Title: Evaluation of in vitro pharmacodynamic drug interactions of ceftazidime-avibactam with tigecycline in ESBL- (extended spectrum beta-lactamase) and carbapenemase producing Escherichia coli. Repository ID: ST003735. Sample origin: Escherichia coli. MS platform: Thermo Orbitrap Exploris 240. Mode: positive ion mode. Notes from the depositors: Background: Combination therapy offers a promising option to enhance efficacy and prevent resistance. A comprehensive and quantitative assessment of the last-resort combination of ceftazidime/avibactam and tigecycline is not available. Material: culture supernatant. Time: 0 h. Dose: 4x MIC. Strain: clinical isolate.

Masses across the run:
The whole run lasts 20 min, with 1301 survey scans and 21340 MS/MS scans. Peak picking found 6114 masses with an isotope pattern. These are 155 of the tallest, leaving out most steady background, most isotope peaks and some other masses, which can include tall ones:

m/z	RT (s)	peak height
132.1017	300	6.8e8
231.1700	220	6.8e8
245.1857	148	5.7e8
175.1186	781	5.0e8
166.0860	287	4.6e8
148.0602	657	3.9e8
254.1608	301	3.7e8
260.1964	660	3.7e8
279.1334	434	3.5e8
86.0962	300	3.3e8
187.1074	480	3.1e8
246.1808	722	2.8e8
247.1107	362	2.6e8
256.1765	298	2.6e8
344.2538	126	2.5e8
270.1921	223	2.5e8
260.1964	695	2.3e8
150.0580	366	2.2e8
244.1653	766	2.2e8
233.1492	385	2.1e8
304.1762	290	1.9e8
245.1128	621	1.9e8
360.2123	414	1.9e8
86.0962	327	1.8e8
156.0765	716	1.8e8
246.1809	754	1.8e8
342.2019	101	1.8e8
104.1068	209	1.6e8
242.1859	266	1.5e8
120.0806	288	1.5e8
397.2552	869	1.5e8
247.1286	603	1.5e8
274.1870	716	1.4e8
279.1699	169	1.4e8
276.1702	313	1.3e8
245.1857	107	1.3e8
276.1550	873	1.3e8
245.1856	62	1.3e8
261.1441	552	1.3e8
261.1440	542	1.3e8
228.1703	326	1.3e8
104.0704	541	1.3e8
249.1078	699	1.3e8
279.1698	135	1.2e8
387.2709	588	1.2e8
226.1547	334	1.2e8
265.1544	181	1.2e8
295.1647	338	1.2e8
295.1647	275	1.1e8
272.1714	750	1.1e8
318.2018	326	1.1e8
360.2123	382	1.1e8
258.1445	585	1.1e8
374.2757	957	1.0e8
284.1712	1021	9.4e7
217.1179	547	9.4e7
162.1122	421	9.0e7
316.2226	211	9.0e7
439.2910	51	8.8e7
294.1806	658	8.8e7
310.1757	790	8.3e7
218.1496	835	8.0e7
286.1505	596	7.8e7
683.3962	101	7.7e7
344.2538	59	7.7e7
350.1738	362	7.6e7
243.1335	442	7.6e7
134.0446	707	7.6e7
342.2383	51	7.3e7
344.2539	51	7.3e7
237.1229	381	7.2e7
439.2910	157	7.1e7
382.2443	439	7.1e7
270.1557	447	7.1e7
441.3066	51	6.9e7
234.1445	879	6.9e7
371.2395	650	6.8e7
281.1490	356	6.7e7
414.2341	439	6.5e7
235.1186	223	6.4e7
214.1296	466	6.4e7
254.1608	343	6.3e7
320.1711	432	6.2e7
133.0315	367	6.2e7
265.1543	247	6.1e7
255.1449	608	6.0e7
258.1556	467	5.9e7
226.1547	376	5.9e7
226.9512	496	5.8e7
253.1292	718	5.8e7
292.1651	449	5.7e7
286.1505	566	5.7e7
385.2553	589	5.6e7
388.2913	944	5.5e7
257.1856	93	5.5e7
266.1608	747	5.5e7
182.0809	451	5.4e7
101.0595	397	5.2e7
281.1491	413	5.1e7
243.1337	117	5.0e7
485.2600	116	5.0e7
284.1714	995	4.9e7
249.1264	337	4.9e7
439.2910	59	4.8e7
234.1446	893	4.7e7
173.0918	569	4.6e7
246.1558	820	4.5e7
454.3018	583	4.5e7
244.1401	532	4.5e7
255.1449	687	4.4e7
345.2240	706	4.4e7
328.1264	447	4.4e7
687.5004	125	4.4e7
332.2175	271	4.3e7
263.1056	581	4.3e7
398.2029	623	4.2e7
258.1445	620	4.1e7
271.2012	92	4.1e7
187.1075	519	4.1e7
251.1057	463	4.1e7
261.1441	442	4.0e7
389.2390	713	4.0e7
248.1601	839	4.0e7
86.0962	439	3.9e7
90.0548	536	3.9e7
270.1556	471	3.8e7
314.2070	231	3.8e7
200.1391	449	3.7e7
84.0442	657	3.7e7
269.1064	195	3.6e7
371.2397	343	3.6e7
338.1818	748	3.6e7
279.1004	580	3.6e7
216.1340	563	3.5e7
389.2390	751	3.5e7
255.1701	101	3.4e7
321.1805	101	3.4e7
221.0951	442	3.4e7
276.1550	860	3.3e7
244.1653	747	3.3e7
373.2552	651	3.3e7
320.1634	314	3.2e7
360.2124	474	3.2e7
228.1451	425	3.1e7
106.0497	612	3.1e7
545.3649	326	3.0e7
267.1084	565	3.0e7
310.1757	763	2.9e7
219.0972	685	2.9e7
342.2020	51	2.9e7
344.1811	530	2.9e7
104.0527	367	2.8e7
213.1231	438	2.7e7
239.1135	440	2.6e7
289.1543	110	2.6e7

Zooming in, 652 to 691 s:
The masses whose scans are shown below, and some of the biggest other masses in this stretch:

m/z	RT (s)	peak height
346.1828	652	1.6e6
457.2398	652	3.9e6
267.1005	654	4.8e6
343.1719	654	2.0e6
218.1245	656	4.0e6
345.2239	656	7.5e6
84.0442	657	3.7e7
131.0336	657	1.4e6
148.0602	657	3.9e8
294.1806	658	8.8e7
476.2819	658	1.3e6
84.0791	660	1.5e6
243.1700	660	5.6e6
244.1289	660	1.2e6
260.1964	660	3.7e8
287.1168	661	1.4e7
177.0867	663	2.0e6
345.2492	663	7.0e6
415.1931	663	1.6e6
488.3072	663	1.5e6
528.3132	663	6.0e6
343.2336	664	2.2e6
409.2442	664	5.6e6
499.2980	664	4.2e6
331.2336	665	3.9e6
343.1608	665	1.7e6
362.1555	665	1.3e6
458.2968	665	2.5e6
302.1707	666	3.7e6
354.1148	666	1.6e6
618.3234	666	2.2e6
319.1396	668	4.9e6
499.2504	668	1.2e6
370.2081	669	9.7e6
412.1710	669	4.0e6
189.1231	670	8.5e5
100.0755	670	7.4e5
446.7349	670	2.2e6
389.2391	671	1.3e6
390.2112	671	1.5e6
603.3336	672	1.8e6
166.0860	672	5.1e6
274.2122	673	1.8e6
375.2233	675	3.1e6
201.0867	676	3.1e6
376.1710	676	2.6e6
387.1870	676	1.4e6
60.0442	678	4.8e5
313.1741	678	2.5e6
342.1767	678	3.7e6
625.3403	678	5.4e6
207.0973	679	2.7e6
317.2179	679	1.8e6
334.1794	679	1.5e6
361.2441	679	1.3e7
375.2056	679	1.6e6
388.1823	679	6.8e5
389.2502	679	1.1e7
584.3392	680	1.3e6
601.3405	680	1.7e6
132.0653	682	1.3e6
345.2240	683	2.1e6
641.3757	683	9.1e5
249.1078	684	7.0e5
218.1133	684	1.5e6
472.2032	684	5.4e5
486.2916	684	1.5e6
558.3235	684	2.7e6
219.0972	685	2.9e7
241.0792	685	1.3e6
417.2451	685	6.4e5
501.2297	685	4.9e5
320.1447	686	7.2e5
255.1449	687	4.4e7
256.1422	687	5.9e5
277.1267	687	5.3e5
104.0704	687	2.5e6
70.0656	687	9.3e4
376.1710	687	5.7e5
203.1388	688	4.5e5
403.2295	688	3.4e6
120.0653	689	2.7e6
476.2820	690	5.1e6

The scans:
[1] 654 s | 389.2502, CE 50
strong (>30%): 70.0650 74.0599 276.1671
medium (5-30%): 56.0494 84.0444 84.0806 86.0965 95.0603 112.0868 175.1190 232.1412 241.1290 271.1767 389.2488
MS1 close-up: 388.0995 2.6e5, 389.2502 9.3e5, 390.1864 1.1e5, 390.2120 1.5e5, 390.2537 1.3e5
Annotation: The ion is C16H33N6O5+. Estimated probability 0.99.
Fragment ions:
- 56.0494 C3H6N+
- 70.0650 C4H8N+
- 74.0599 C3H8NO+
- 84.0444 C4H6NO+
- 84.0806 C5H10N+
- 86.0965 C5H12N+
- 95.0603 C5H7N2+
- 112.0868 C5H10N3+
- 175.1190 C6H15N4O2+
- 241.1290 C10H17N4O3+
- 271.1767 C12H23N4O3+
- 276.1671 C10H22N5O4+
- 389.2488 C16H33N6O5+ precursor

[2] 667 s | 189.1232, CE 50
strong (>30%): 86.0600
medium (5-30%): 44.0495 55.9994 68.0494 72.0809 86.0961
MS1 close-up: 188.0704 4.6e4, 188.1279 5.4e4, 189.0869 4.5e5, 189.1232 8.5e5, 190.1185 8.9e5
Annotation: The ion is C8H17N2O3+. Estimated probability 1.00. Class: Carboxylic acids and derivatives. Possibly formed in the source.
Fragment ions:
- 44.0495 C2H6N+
- 68.0494 C4H6N+
- 72.0809 C4H10N+
- 86.0600 C4H8NO+
- 86.0961 C5H12N+

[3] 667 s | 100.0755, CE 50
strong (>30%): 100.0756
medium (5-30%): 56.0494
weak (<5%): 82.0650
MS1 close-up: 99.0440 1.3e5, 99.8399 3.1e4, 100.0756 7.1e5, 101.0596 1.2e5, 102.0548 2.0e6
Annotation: The ion is C5H10NO+. Estimated probability 1.00.
Fragment ions:
- 56.0494 C3H6N+ (C2H4O lost)
- 82.0650 C5H8N+ (H2O lost)
- 100.0756 C5H10NO+ precursor

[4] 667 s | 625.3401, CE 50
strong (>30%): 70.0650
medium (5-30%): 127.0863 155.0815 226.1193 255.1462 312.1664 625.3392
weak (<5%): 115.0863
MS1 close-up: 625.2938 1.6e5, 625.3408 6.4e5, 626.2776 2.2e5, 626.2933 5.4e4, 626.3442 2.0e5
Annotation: The ion is C26H45N10O8+. Estimated probability 0.98.
Fragment ions:
- 70.0650 C4H8N+
- 115.0863 C5H11N2O+
- 127.0863 C6H11N2O+
- 155.0815 C7H11N2O2+
- 226.1193 C10H16N3O3+
- 312.1664 C13H22N5O4+
- 625.3392 C26H45N10O8+ precursor

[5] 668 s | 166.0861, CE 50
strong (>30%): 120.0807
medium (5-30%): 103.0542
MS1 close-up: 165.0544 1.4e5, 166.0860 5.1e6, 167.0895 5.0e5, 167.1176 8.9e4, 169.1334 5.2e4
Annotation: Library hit: Phenylalanine; C9H11NO2; [M+H]+; NC(Cc1ccccc1)C(=O)O.
Fragment ions:
- 103.0542 C8H7+ (CH5NO2 lost)
- 120.0807 C8H10N+ (CH2O2 lost)

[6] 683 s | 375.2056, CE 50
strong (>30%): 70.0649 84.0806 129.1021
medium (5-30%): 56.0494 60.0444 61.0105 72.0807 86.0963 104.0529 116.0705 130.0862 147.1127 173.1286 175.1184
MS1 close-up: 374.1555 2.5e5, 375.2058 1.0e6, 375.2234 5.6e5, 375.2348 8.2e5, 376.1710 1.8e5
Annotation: Likely formula C16H30N4O4S ([M+H]+, ion C16H31N4O4S+). This scan alone may not settle the call. Estimated probability 0.92. The spectrum may be mixed.
Possible structures for C16H30N4O4S [M+H]+ (probability):
- Met-Lys-Pro, CSCCC(N)C(=O)NC(CCCCN)C(=O)N1CCCC1C(=O)O: 0.39
- other: 0.61
Fragment ions:
- 56.0494 C3H6N+
- 60.0444 C2H6NO+
- 61.0105 C2H5S+
- 70.0649 C4H8N+
- 72.0807 C4H10N+
- 84.0806 C5H10N+
- 86.0963 C5H12N+
- 104.0529 C4H10NS+
- 116.0705 C5H10NO2+
- 129.1021 C6H13N2O+
- 130.0862 C6H12NO2+
- 147.1127 C6H15N2O2+
- 173.1286 C8H17N2O2+
- 175.1184 C6H15N4O2+

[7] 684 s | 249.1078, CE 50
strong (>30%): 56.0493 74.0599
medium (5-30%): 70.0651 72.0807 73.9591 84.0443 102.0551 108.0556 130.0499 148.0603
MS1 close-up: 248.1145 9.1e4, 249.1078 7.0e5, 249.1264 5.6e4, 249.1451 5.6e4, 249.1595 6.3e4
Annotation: [M+H]+ of C9H16N2O6; probably Thr-Glu, CC(O)C(N)C(=O)NC(CCC(=O)O)C(=O)O or a near isomer. Estimated probability 0.72.
Fragment ions:
- 56.0493 C3H6N+
- 70.0651 C4H8N+
- 72.0807 C4H10N+
- 74.0599 C3H8NO+
- 84.0443 C4H6NO+
- 102.0551 C4H8NO2+
- 130.0499 C5H8NO3+
- 148.0603 C5H10NO4+

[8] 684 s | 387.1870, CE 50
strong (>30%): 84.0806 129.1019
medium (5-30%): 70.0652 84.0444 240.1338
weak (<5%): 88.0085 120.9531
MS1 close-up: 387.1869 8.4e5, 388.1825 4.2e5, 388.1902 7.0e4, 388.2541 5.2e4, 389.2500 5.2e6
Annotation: Likely formula C16H28N4O8 ([M+H-H2O]+, ion C16H27N4O7+). Estimated probability 0.91.
Possible structures (probability):
- NCCCCC(NC(=O)C1CCC(=O)N1)C(=O)NC(CCC(=O)O)C(=O)O as [M+H]+ (in silico): 0.07
- PyroGlu-Glu-Lys, NCCCCC(NC(=O)C(CCC(=O)O)NC(=O)C1CCC(=O)N1)C(=O)O as [M+H]+: 0.04
- Glu-Lys-Glu, NCCCCC(NC(=O)C(N)CCC(=O)O)C(=O)NC(CCC(=O)O)C(=O)O as [M+H-H2O]+: 0.03
- other: 0.86
Fragment ions:
- 70.0652 C4H8N+
- 84.0444 C4H6NO+
- 84.0806 C5H10N+
- 129.1019 C6H13N2O+
- 240.1338 C11H18N3O3+

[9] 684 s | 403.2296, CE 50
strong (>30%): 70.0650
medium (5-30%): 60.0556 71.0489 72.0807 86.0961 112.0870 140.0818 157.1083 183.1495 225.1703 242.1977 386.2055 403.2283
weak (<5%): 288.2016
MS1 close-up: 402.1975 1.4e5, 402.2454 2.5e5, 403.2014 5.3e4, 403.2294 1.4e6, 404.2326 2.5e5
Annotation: Tentatively Arg-Ile-Asp, CCC(C)C(NC(=O)C(N)CCCN=C(N)N)C(=O)NC(CC(=O)O)C(=O)O or a related isomer (C16H30N6O6, [M+H]+). Estimated probability 0.52. Class: Polypeptides.
Possible structures for C16H30N6O6 [M+H]+ (probability):
- Arg-Ile-Asp, CCC(C)C(NC(=O)C(N)CCCN=C(N)N)C(=O)NC(CC(=O)O)C(=O)O: 0.27
- Arg-Leu-Asp, CC(C)CC(NC(=O)C(N)CCCN=C(N)N)C(=O)NC(CC(=O)O)C(=O)O: 0.06
- other: 0.67
Fragment ions:
- 70.0650 C4H8N+
- 71.0489 C4H7O+
- 72.0807 C4H10N+
- 86.0961 C5H12N+
- 112.0870 C5H10N3+
- 140.0818 C6H10N3O+
- 157.1083 C6H13N4O+
- 183.1495 C10H19N2O+
- 225.1703 C11H21N4O+
- 242.1977 C11H24N5O+
- 403.2283 C16H31N6O6+ precursor

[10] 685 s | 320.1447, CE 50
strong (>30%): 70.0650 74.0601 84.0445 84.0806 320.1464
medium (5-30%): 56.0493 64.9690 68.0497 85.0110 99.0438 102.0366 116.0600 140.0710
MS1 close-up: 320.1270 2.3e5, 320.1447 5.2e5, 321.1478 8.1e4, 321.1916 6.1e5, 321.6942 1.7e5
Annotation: Likely formula C12H21N3O7 ([M+H]+, ion C12H22N3O7+). This scan alone may not settle the call. Estimated probability 0.89.
Possible structures for C12H21N3O7 [M+H]+ (probability):
- Thr-Glu-Ala, CC(NC(=O)C(CCC(=O)O)NC(=O)C(N)C(C)O)C(=O)O: 0.07
- Thr-Ala-Glu, CC(NC(=O)C(N)C(C)O)C(=O)NC(CCC(=O)O)C(=O)O: 0.03
- other: 0.90
Fragment ions:
- 56.0493 C3H6N+
- 68.0497 C4H6N+
- 70.0650 C4H8N+
- 74.0601 C3H8NO+
- 84.0445 C4H6NO+
- 84.0806 C5H10N+
- 99.0438 C5H7O2+
- 140.0710 C7H10NO2+
- 320.1464 C12H22N3O7+ precursor

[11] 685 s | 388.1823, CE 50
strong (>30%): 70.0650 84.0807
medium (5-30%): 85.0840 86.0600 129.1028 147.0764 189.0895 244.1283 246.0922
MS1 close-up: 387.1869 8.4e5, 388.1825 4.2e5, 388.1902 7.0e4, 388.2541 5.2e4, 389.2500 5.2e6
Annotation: Likely formula C15H25N5O7 ([M+H]+, ion C15H26N5O7+). This scan alone may not settle the call. Estimated probability 0.91.
Fragment ions:
- 70.0650 C4H8N+
- 84.0807 C5H10N+
- 86.0600 C4H8NO+
- 129.1028 C6H13N2O+
- 147.0764 C5H11N2O3+
- 244.1283 C10H18N3O4+

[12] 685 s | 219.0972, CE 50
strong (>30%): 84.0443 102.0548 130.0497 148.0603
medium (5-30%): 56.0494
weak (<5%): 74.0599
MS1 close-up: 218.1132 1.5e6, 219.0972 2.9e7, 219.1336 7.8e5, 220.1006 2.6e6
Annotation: [M+H]+ of C8H14N2O5; probably Alanine glutamate, CC(N)C(=O)NC(CCC(=O)O)C(=O)O or a near isomer. Estimated probability 0.82. Class: Carboxylic acids and derivatives.
Fragment ions:
- 56.0494 C3H6N+
- 74.0599 C3H8NO+
- 84.0443 C4H6NO+
- 102.0548 C4H8NO2+
- 130.0497 C5H8NO3+ (C3H7NO2 lost)
- 148.0603 C5H10NO4+ (C3H5NO lost)

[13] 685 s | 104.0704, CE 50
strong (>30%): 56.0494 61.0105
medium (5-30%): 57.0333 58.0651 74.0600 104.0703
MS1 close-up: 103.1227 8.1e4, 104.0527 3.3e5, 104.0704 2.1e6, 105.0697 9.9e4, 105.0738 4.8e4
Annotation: Likely formula C4H9NO2 ([M+H]+, ion C4H10NO2+). Estimated probability 0.86.
Possible structures for C4H9NO2 [M+H]+ (probability):
- (3-aminooxetan-3-yl)methanol, NC1(CO)COC1: 0.11
- other: 0.89
Fragment ions:
- 56.0494 C3H6N+ (CH4O2 lost)
- 57.0333 C3H5O+ (CH5NO lost)
- 58.0651 C3H8N+ (CH2O2 lost)
- 74.0600 C3H8NO+ (CH2O lost)
- 104.0703 C4H10NO2+ precursor

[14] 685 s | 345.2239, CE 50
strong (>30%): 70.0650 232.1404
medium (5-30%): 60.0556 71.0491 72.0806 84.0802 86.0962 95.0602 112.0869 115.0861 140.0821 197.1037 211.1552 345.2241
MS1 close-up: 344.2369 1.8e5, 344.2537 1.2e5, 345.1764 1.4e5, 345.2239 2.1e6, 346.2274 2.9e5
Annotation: Tentatively Gly-Arg-Ile, CCC(C)C(NC(=O)C(CCCN=C(N)N)NC(=O)CN)C(=O)O or a related isomer (C14H28N6O4, [M+H]+). Estimated probability 0.51.
Fragment ions:
- 70.0650 C4H8N+
- 71.0491 C4H7O+
- 72.0806 C4H10N+
- 84.0802 C5H10N+
- 86.0962 C5H12N+
- 95.0602 C5H7N2+
- 112.0869 C5H10N3+
- 115.0861 C5H11N2O+
- 140.0821 C6H10N3O+
- 197.1037 C8H13N4O2+
- 211.1552 C10H19N4O+
- 232.1404 C8H18N5O3+
- 345.2241 C14H29N6O4+ precursor

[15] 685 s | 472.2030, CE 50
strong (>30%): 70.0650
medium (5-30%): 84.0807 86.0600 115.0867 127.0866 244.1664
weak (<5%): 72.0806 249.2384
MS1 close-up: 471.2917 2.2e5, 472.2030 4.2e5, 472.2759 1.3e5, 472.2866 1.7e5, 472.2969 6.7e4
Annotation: Tentative composition C19H30N5O9+. Estimated probability 0.85.
Fragment ions:
- 70.0650 C4H8N+
- 72.0806 C4H10N+
- 84.0807 C5H10N+
- 86.0600 C4H8NO+
- 115.0867 C5H11N2O+
- 127.0866 C6H11N2O+

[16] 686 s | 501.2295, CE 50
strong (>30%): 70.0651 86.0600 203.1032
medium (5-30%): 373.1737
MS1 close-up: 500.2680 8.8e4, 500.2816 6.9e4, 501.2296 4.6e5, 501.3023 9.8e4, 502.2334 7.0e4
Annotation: Likely formula C20H32N6O9 ([M+H]+, ion C20H33N6O9+). Estimated probability 0.76.
Fragment ions:
- 70.0651 C4H8N+
- 86.0600 C4H8NO+

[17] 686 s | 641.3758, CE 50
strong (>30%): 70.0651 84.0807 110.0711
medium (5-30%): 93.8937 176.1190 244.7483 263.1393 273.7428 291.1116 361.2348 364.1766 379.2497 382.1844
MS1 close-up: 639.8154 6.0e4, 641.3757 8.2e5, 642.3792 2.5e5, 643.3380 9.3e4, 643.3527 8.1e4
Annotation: Tentatively CCC(C)C(NC(=O)C(N)CCCCN)C(=O)NC(Cc1cnc[nH]1)C(=O)N1CCCC1C(=O)NC(Cc1ccccc1)C(=O)O or a related isomer (C32H48N8O6, [M+H]+). Estimated probability 0.53. Class: Polypeptides.
Possible structures for C32H48N8O6 [M+H]+ (probability):
- CCC(C)C(NC(=O)C(N)CCCCN)C(=O)NC(Cc1cnc[nH]1)C(=O)N1CCCC1C(=O)NC(Cc1ccccc1)C(=O)O: 0.24
- CC(C)CC(NC(=O)C(N)CCCCN)C(=O)NC(Cc1cnc[nH]1)C(=O)N1CCCC1C(=O)NC(Cc1ccccc1)C(=O)O (in silico): 0.04
- other: 0.72
Fragment ions:
- 70.0651 C4H8N+
- 84.0807 C5H10N+
- 110.0711 C5H8N3+
- 263.1393 C14H19N2O3+
- 291.1116 C18H15N2O2+
- 361.2348 C18H29N6O2+
- 364.1766 C20H22N5O2+
- 379.2497 C23H31N4O+

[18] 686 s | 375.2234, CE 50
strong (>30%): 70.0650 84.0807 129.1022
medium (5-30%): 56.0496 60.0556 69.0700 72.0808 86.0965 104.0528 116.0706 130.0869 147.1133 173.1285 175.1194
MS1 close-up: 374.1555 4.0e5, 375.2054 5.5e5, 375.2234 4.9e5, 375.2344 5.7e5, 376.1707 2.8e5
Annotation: Likely formula C16H30N4O6 ([M+H]+, ion C16H31N4O6+). Estimated probability 0.92. The spectrum may be mixed.
Fragment ions:
- 56.0496 C3H6N+
- 69.0700 C5H9+
- 70.0650 C4H8N+
- 72.0808 C4H10N+
- 84.0807 C5H10N+
- 86.0965 C5H12N+
- 116.0706 C5H10NO2+
- 129.1022 C6H13N2O+
- 130.0869 C6H12NO2+
- 147.1133 C6H15N2O2+
- 173.1285 C8H17N2O2+
- 175.1194 C6H15N4O2+

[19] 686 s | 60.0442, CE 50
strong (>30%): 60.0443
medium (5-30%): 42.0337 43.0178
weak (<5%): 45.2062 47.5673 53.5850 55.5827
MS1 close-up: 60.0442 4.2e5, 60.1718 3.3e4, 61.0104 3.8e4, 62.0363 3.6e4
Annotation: The ion is C2H6NO+. Possibly formed in the source. Estimated probability 0.99.
Fragment ions:
- 42.0337 C2H4N+ (H2O lost)
- 43.0178 C2H3O+ (NH3 lost)
- 60.0443 C2H6NO+ precursor

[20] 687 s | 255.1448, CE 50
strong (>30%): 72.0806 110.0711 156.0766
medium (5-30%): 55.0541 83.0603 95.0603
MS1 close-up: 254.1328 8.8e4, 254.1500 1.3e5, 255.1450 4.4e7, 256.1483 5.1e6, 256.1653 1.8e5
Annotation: [M+H]+ of C11H18N4O3; probably valylhistidine, CC(C)C(N)C(=O)NC(Cc1cnc[nH]1)C(=O)O or a near isomer. Estimated probability 0.73. Class: Carboxylic acids and derivatives.
Fragment ions:
- 55.0541 C4H7+
- 72.0806 C4H10N+
- 83.0603 C4H7N2+
- 95.0603 C5H7N2+
- 110.0711 C5H8N3+
- 156.0766 C6H10N3O2+ (C5H9NO lost)

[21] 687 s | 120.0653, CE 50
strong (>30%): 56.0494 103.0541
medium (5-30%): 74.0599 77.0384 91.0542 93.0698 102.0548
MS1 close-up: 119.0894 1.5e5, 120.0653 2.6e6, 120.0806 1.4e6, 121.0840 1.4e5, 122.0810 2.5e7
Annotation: The ion is C4H10NO3+.

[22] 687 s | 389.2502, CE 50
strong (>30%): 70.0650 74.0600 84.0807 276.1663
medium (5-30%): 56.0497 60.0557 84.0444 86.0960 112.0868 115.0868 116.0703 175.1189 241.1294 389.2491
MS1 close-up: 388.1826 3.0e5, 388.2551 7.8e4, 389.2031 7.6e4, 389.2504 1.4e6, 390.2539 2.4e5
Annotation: Tentatively threonylisoleucylarginine, CCC(C)C(NC(=O)C(N)C(C)O)C(=O)NC(CCCN=C(N)N)C(=O)O or a related isomer (C16H32N6O5, [M+H]+). Estimated probability 0.51. Class: Polypeptides.
Fragment ions:
- 56.0497 C3H6N+
- 70.0650 C4H8N+
- 74.0600 C3H8NO+
- 84.0444 C4H6NO+
- 84.0807 C5H10N+
- 86.0960 C5H12N+
- 112.0868 C5H10N3+
- 115.0868 C5H11N2O+
- 116.0703 C5H10NO2+
- 175.1189 C6H15N4O2+
- 241.1294 C10H17N4O3+
- 276.1663 C10H22N5O4+
- 389.2491 C16H33N6O5+ precursor

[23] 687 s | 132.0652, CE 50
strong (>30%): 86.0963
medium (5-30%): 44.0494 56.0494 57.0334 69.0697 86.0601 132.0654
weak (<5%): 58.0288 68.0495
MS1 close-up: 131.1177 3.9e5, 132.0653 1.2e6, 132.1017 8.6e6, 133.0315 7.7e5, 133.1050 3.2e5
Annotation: The ion is C5H10NO3+. Some main peaks are unassigned, so the spectrum may be mixed. The spectrum may be mixed.

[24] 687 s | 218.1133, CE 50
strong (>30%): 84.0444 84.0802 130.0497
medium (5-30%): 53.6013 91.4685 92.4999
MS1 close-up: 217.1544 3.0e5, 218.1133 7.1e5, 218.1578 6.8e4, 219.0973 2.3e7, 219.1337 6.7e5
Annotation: Tentatively Alanyl-l-glutamine, CC(N)C(=O)NC(CCC(N)=O)C(=O)O or a related isomer (C8H15N3O4, [M+H]+). Estimated probability 0.50.
Fragment ions:
- 84.0444 C4H6NO+
- 84.0802 C5H10N+
- 130.0497 C5H8NO3+ (C3H8N2O lost)

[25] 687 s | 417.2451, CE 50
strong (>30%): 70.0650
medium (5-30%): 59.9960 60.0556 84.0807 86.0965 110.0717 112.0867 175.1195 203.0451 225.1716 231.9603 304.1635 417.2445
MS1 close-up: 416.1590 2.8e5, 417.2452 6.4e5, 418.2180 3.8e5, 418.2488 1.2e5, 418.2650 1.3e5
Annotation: Tentatively Arg-Ile-Glu, CCC(C)C(NC(=O)C(N)CCCN=C(N)N)C(=O)NC(CCC(=O)O)C(=O)O or a related isomer (C17H32N6O6, [M+H]+). Estimated probability 0.51.
Fragment ions:
- 70.0650 C4H8N+
- 84.0807 C5H10N+
- 86.0965 C5H12N+
- 110.0717 C5H8N3+
- 112.0867 C5H10N3+
- 175.1195 C6H15N4O2+
- 203.0451 C10H7N2O3+
- 225.1716 C11H21N4O+
- 417.2445 C17H33N6O6+ precursor

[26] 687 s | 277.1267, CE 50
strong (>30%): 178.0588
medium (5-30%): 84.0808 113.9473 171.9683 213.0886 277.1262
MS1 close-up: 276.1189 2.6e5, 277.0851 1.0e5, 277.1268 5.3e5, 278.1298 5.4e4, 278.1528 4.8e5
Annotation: Comes out with scan 20, and together they fit one molecule, C11H18N4O3, as [M+H]+ there and [M+Na]+ here. The ion is then C11H18N4NaO3+.
Fragment ions:
- 84.0808 C5H10N+
- 178.0588 C6H9N3NaO2+ (C5H9NO lost)
- 277.1262 C11H18N4NaO3+ precursor

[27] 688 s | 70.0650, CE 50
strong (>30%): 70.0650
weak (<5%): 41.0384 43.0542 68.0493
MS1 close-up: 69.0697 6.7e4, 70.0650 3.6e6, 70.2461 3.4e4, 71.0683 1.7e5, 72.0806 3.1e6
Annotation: Appears at about the same time as scan 9, which has this ion among its fragments, so it may be a piece formed before the scan. Without that clue: The ion is C4H8N+. Possibly formed in the source. Estimated probability 0.99.
Fragment ions:
- 41.0384 C3H5+ (CH3N lost)
- 43.0542 C3H7+ (HCN lost)
- 70.0650 C4H8N+ precursor

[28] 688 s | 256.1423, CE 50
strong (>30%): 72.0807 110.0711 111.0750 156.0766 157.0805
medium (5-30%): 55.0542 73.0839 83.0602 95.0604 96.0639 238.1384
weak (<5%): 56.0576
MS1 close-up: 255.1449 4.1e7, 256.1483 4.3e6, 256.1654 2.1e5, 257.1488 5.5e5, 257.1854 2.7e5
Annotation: By mass alone: 110.0711 C5H8N3+, 95.0604 C5H7N2+, 83.0602 C4H7N2+, 72.0807 C4H10N+, 55.0542 C4H7+. The spectrum may be mixed.

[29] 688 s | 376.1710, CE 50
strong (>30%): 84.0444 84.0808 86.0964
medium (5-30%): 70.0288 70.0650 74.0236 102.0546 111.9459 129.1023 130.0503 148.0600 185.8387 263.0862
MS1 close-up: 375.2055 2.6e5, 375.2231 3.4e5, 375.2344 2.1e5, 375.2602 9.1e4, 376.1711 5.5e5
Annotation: Likely formula C15H25N3O8 ([M+H]+, ion C15H26N3O8+). Estimated probability 0.99.
Possible structures for C15H25N3O8 [M+H]+ (probability):
- Leu-Asp-Glu, CC(C)CC(N)C(=O)NC(CC(=O)O)C(=O)NC(CCC(=O)O)C(=O)O: 0.13
- Ile-Asp-Glu, CCC(C)C(N)C(=O)NC(CC(=O)O)C(=O)NC(CCC(=O)O)C(=O)O: 0.08
- other: 0.79
Fragment ions:
- 70.0288 C3H4NO+
- 70.0650 C4H8N+
- 74.0236 C2H4NO2+
- 84.0444 C4H6NO+
- 84.0808 C5H10N+
- 86.0964 C5H12N+
- 102.0546 C4H8NO2+
- 129.1023 C6H13N2O+
- 130.0503 C5H8NO3+
- 148.0600 C5H10NO4+
- 263.0862 C9H15N2O7+

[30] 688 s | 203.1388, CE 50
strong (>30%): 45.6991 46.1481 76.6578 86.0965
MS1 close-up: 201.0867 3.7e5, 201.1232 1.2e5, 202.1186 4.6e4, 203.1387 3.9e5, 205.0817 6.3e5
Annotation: The ion is C9H19N2O3+. This scan alone may not settle the call. Some main peaks are unassigned, so the spectrum may be mixed.

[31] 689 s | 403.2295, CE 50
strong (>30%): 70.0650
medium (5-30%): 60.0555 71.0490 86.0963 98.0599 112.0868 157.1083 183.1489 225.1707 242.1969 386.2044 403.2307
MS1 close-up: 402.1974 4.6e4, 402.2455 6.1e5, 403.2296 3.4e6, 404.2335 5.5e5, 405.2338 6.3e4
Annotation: Tentatively Arg-Ile-Asp, CCC(C)C(NC(=O)C(N)CCCN=C(N)N)C(=O)NC(CC(=O)O)C(=O)O or a related isomer (C16H30N6O6, [M+H]+). Estimated probability 0.52. Class: Polypeptides.
Possible structures for C16H30N6O6 [M+H]+ (probability):
- Arg-Ile-Asp, CCC(C)C(NC(=O)C(N)CCCN=C(N)N)C(=O)NC(CC(=O)O)C(=O)O: 0.27
- Arg-Leu-Asp, CC(C)CC(NC(=O)C(N)CCCN=C(N)N)C(=O)NC(CC(=O)O)C(=O)O: 0.06
- other: 0.67
Fragment ions:
- 70.0650 C4H8N+
- 71.0490 C4H7O+
- 86.0963 C5H12N+
- 98.0599 C5H8NO+
- 112.0868 C5H10N3+
- 157.1083 C6H13N4O+
- 183.1489 C10H19N2O+
- 225.1707 C11H21N4O+
- 242.1969 C11H24N5O+
- 403.2307 C16H31N6O6+ precursor

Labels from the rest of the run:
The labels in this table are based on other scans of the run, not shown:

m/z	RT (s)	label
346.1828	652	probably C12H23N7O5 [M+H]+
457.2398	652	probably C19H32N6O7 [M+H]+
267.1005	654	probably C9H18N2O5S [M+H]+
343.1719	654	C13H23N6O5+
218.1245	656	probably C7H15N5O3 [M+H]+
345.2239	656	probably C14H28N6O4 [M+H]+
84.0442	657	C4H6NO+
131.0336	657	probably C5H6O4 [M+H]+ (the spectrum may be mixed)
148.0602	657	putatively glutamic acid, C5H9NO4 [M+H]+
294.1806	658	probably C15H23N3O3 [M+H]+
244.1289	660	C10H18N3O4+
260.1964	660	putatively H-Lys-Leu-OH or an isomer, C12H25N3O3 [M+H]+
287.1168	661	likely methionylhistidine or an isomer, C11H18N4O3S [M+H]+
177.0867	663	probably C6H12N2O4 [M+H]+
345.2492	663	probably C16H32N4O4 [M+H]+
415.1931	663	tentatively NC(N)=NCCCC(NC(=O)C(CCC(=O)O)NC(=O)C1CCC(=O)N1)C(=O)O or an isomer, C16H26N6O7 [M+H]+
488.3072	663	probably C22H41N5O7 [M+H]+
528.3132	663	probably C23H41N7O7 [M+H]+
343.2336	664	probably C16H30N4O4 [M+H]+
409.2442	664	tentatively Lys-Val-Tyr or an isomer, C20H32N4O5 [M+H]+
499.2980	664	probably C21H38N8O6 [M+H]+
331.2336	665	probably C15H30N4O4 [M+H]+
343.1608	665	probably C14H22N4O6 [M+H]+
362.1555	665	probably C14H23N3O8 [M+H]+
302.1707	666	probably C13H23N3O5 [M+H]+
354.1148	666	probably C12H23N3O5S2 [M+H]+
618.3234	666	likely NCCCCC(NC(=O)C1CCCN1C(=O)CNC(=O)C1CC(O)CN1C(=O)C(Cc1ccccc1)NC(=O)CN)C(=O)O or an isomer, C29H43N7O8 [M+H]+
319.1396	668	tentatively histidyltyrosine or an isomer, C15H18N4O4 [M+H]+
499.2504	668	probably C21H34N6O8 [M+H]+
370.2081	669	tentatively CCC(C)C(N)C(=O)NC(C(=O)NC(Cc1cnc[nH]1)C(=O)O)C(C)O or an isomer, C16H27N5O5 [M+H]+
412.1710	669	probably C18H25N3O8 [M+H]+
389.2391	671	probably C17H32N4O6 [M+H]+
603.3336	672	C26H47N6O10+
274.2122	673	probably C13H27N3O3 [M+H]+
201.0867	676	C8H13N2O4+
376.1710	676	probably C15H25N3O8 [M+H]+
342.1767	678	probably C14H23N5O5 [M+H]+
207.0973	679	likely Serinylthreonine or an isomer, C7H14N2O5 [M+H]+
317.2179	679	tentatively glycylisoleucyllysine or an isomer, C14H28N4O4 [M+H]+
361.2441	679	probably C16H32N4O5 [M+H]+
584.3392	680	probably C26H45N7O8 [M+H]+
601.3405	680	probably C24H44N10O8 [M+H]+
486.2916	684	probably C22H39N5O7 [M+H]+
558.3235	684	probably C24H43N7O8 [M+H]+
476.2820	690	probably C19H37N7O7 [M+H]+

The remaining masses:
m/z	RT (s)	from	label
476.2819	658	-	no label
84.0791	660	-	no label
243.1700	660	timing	probably [M+H-NH3]+ of the molecule that gives 260.1964 (putatively H-Lys-Leu-OH or an isomer)
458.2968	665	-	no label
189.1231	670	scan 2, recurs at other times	C8H17N2O3+ (perhaps background, or a peak's tail)
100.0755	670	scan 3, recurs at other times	C5H10NO+ (perhaps background, or a peak's tail)
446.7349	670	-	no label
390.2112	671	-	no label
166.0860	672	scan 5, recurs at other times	putatively Phenylalanine, C9H11NO2 [M+H]+ (perhaps background, or a peak's tail)
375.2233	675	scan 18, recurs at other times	probably C16H30N4O6 [M+H]+ (the spectrum may be mixed) (perhaps background, or a peak's tail)
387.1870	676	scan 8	probably C16H28N4O8 [M+H-H2O]+
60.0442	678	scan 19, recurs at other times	C2H6NO+ (perhaps background, or a peak's tail)
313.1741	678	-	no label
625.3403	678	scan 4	C26H45N10O8+
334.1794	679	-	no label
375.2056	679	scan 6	probably C16H30N4O4S [M+H]+ (the spectrum may be mixed)
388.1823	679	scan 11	probably C15H25N5O7 [M+H]+
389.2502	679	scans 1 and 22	tentatively threonylisoleucylarginine or an isomer, C16H32N6O5 [M+H]+
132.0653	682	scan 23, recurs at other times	probably C5H10NO3+ (the spectrum may be mixed) (perhaps background, or a peak's tail)
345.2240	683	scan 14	tentatively Gly-Arg-Ile or an isomer, C14H28N6O4 [M+H]+
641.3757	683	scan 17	tentatively CCC(C)C(NC(=O)C(N)CCCCN)C(=O)NC(Cc1cnc[nH]1)C(=O)N1CCCC1C(=O)NC(Cc1ccccc1)C(=O)O or an isomer, C32H48N8O6 [M+H]+
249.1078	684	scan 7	likely Thr-Glu or an isomer, C9H16N2O6 [M+H]+
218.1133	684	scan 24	tentatively Alanyl-l-glutamine or an isomer, C8H15N3O4 [M+H]+
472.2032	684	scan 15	tentatively C19H30N5O9+
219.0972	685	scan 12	likely Alanine glutamate or an isomer, C8H14N2O5 [M+H]+
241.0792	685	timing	probably [M+Na]+ of the molecule that gives 219.0972 (likely Alanine glutamate or an isomer)
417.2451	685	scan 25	tentatively Arg-Ile-Glu or an isomer, C17H32N6O6 [M+H]+
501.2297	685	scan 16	probably C20H32N6O9 [M+H]+
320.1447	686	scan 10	probably C12H21N3O7 [M+H]+
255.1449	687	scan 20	likely valylhistidine or an isomer, C11H18N4O3 [M+H]+
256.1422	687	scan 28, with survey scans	probably an isotope peak of 255.1449
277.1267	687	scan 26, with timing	probably [M+Na]+ of the molecule that gives 255.1449 (likely valylhistidine or an isomer)
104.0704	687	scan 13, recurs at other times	probably C4H9NO2 [M+H]+ (perhaps background, or a peak's tail)
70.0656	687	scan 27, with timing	C4H8N+, probably an in-source fragment of the molecule that gives 403.2295 (tentatively Arg-Ile-Asp or an isomer)
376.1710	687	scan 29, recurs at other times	probably C15H25N3O8 [M+H]+ (perhaps background, or a peak's tail)
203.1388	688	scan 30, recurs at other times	probably C9H19N2O3+ (the spectrum may be mixed) (perhaps background, or a peak's tail)
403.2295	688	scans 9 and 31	tentatively Arg-Ile-Asp or an isomer, C16H30N6O6 [M+H]+
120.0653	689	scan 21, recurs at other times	probably C4H10NO3+ (perhaps background, or a peak's tail)

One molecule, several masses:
- At 660 s, 2 masses probably come from one molecule, putatively H-Lys-Leu-OH or an isomer (C12H25N3O3): 260.1964 [M+H]+ and 243.1700 [M+H-NH3]+.
- At 685 s, 2 masses probably come from one molecule, likely Alanine glutamate or an isomer (C8H14N2O5): 219.0972 [M+H]+ and 241.0792 [M+Na]+.
- At 687 s, 2 masses probably come from one molecule, likely valylhistidine or an isomer (C11H18N4O3): 255.1449 [M+H]+ and 277.1267 [M+Na]+.
- At 688 s, 2 masses probably come from one molecule, tentatively Arg-Ile-Asp or an isomer (C16H30N6O6): 403.2295 [M+H]+ and 70.0656 fragment.